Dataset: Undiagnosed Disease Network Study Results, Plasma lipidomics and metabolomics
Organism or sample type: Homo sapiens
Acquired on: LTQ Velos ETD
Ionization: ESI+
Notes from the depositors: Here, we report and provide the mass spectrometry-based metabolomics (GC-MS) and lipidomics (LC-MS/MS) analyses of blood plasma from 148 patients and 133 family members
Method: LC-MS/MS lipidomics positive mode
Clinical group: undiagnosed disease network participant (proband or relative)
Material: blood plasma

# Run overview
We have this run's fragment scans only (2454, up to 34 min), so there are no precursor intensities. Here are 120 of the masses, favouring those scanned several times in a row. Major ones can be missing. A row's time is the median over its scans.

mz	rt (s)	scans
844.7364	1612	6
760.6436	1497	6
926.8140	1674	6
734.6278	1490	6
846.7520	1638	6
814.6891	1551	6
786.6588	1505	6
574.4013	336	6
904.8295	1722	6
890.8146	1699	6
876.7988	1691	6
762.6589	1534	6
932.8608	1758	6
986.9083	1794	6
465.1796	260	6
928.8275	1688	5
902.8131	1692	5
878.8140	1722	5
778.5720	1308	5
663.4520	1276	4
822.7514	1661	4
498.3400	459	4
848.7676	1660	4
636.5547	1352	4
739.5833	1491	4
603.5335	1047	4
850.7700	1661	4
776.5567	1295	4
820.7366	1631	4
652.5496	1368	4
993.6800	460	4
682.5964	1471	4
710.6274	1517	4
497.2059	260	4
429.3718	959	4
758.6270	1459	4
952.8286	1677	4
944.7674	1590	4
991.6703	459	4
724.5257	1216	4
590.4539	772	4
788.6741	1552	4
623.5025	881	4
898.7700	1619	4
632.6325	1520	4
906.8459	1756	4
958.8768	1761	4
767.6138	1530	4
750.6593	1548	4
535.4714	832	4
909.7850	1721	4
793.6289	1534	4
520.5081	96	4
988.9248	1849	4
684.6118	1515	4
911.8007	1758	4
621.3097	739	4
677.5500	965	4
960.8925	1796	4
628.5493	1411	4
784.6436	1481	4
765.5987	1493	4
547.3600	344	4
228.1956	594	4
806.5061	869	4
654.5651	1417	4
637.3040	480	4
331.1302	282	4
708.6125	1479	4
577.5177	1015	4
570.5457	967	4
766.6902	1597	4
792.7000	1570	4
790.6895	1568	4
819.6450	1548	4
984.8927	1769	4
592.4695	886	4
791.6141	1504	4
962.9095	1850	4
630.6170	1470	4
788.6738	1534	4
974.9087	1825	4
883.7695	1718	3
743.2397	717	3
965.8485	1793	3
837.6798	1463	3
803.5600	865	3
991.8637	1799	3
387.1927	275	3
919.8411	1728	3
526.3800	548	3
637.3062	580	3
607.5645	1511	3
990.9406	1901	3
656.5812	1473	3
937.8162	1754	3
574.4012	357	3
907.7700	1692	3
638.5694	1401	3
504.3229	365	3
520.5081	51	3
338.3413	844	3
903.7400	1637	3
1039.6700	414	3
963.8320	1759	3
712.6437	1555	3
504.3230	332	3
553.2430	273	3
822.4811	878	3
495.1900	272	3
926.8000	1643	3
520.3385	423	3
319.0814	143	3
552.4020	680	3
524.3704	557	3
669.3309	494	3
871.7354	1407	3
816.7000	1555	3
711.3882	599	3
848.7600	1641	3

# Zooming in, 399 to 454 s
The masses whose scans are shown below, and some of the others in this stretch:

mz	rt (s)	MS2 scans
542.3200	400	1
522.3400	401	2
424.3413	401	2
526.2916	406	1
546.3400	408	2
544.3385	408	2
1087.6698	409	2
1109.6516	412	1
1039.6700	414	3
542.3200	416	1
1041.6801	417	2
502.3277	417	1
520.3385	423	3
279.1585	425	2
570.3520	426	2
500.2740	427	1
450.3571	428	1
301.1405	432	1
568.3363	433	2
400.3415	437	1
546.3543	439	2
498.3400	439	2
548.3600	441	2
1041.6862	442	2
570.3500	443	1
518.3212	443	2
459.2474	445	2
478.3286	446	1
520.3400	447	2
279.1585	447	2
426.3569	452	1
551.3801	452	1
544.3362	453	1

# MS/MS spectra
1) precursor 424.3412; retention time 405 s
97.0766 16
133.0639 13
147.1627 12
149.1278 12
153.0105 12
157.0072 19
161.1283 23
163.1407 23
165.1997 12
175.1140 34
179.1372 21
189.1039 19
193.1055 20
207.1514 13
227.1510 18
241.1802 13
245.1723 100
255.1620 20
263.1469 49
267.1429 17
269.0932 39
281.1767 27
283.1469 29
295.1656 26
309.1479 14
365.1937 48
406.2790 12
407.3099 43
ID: Ion formula probably C25H46NO4+. This scan alone may not settle the call.

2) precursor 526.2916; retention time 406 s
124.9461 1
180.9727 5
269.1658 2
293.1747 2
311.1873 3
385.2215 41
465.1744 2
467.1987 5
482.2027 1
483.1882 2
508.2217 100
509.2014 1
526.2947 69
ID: Ion formula probably C27H45NO7P+. This scan alone may not settle the call.

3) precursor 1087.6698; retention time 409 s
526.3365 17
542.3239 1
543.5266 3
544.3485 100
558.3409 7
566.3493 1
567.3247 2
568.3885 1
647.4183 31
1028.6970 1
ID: Ion formula C56H101N2O14P2+; adduct and structure open. This scan alone may not settle the call. Some main peaks are unassigned, so the spectrum may be mixed.

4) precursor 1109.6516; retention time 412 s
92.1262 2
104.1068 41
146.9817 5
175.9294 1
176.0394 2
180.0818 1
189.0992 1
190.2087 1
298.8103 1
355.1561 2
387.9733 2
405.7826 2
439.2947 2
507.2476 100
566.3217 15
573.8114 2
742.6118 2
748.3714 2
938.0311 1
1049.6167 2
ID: Ion formula probably C56H100N2NaO14P2+. Estimated probability 0.88. Class: Glycerophospholipids.
Annotated peaks: m/z 104.1068 C5H14NO+; m/z 146.9817 C2H5NaO4P+

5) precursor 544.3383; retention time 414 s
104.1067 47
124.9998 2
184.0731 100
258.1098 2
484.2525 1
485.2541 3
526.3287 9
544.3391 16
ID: Lipid: LPC 20:4 (C28H50NO7P, [M+H]+).
Annotated peaks: m/z 104.1067 C5H14NO+; m/z 184.0731 C5H15NO4P+; m/z 526.3287 C28H49NO6P+ (loss of H2O); m/z 544.3391 C28H51NO7P+ (precursor)

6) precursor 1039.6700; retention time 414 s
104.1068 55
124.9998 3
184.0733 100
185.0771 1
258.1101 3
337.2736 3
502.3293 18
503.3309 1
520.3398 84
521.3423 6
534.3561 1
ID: Ion formula probably C52H101N2O14P2+. Estimated probability 0.84. Class: Glycerophospholipids.
Annotated peaks: m/z 104.1068 C5H14NO+; m/z 184.0733 C5H15NO4P+

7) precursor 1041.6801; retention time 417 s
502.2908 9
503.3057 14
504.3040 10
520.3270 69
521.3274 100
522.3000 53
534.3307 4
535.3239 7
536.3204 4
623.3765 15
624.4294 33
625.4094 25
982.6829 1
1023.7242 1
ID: Ion formula probably C52H101N2O14P2+. The selected precursor is its M+2 isotope peak.

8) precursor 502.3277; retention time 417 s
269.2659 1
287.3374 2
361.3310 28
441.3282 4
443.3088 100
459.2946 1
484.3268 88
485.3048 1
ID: Ion formula probably C26H49NO6P+. This scan alone may not settle the call.

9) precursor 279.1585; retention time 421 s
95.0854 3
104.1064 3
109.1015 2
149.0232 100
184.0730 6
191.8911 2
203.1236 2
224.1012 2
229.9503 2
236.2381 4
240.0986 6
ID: Tentatively Dibutyl phthalate, CCCCOC(=O)c1ccccc1C(=O)OCCCC or a related isomer (C16H22O4, [M+H]+). Estimated probability 0.51. Class: Benzene and substituted derivatives.
Annotated peaks: m/z 149.0232 C8H5O3+

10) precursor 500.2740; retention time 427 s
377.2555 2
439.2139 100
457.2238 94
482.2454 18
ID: Ion formula C23H44NNaO7P+; adduct and structure open. This scan alone may not settle the call. Some main peaks are unassigned, so the spectrum may be mixed.

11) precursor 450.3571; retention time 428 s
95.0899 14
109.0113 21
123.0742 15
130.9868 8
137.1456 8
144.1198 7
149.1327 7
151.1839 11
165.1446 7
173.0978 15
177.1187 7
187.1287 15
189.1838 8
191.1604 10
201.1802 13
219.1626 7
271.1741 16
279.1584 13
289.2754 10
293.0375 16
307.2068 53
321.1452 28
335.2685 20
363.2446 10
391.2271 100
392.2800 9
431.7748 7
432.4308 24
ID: Ion formula probably C27H48NO4+. Some main peaks are unassigned, so the spectrum may be mixed.

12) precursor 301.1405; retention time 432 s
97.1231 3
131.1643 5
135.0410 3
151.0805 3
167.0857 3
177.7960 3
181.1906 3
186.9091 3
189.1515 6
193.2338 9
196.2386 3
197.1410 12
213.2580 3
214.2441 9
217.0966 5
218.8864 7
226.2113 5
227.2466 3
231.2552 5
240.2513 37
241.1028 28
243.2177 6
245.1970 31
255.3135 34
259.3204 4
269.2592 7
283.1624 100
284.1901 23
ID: Ion formula C16H22NaO4+; adduct and structure open. This ion alone may not settle the call. Some main peaks are unassigned, so the spectrum may be mixed.

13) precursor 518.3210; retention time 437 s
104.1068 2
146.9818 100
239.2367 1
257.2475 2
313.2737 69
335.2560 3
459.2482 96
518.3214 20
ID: A weak lead: LPC 16:0, C24H50NO7P, [M+Na]+. Estimated probability 0.64.
Annotated peaks: m/z 146.9818 C2H5NaO4P+; m/z 313.2737 C19H37O3+; m/z 459.2482 C21H41NaO7P+ (loss of C3H9N); m/z 518.3214 C24H50NNaO7P+ (precursor)

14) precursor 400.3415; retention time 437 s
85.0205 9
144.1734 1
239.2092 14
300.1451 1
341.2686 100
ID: Ion formula C23H46NO4+; adduct and structure open. This scan alone may not settle the call. Estimated probability 0.97.
Annotated peaks: m/z 341.2686 C20H37O4+ (loss of C3H9N)

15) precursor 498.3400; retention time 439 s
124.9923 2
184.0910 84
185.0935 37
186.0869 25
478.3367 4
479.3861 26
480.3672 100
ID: Ion formula probably C27H48NO7+. This scan alone may not settle the call. Some main peaks are unassigned, so the spectrum may be mixed.

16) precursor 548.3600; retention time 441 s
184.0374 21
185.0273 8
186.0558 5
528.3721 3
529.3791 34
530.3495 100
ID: Ion formula probably C28H53NO7P+. The selected precursor is its M+2 isotope peak.

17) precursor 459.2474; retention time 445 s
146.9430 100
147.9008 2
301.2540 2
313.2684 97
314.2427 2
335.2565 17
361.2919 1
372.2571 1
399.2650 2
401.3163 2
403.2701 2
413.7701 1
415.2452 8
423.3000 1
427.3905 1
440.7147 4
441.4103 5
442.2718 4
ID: Ion formula probably C21H41NaO7P+. This scan alone may not settle the call.

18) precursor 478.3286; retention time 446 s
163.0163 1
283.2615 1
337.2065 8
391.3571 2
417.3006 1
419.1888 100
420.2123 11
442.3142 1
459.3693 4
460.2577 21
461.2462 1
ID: Ion formula C24H49NO6P+; adduct and structure open. This scan alone may not settle the call.

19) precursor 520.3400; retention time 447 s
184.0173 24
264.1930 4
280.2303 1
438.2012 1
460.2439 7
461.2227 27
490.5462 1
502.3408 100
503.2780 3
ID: Ion formula C26H51NO7P+; adduct and structure open. This scan alone may not settle the call. Some main peaks are unassigned, so the spectrum may be mixed.

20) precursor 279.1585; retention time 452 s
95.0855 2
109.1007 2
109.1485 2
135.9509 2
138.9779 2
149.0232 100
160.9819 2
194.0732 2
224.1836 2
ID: Tentatively Dibutyl phthalate, CCCCOC(=O)c1ccccc1C(=O)OCCCC or a related isomer (C16H22O4, [M+H]+). Estimated probability 0.52.
Annotated peaks: m/z 149.0232 C8H5O3+

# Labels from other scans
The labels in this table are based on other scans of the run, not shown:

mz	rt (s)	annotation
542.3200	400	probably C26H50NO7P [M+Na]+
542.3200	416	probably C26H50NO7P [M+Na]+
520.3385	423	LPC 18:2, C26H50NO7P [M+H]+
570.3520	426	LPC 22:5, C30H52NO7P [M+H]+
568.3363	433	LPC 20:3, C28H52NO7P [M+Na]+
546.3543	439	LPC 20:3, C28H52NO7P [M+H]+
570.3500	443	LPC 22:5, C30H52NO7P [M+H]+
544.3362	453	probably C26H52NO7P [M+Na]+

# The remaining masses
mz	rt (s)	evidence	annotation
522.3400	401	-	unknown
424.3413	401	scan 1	tentatively C25H46NO4+
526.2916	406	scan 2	tentatively C27H45NO7P+
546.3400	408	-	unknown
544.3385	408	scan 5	LPC 20:4, C28H50NO7P [M+H]+
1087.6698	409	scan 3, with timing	probably [2M+H]+ of the molecule that gives 544.3385 (LPC 20:4)
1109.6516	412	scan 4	tentatively C56H100N2NaO14P2+
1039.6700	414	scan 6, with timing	probably [2M+H]+ of the molecule that gives 542.3200 (C26H50NO7P)
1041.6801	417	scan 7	perhaps an isotope peak of C52H101N2O14P2+
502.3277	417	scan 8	tentatively C26H49NO6P+
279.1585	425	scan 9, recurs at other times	tentatively Dibutyl phthalate or an isomer, C16H22O4 [M+H]+, usually a lab contaminant (perhaps background, or a peak's tail)
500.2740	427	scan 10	probably C23H44NNaO7P+ (the spectrum may be mixed)
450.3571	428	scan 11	tentatively C27H48NO4+ (the spectrum may be mixed)
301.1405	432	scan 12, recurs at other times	probably C16H22NaO4+ (the spectrum may be mixed) (perhaps background, or a peak's tail)
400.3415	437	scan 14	probably C23H46NO4+
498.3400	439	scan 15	tentatively C27H48NO7+ (the spectrum may be mixed)
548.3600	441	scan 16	perhaps an isotope peak of C28H53NO7P+
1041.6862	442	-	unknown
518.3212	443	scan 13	tentatively LPC 16:0, C24H50NO7P [M+Na]+
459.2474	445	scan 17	tentatively C21H41NaO7P+
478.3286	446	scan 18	probably C24H49NO6P+
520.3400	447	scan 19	probably C26H51NO7P+ (the spectrum may be mixed)
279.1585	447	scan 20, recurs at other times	tentatively Dibutyl phthalate or an isomer, C16H22O4 [M+H]+, usually a lab contaminant (perhaps background, or a peak's tail)
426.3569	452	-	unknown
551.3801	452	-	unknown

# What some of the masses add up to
- At 408 s, 2 masses probably come from one molecule, LPC 20:4 (C28H50NO7P): 544.3385 [M+H]+ and 1087.6698 [2M+H]+.
- At 416 s, 2 masses probably come from one molecule, C26H50NO7P: 542.3200 [M+Na]+ and 1039.6700 [2M+H]+.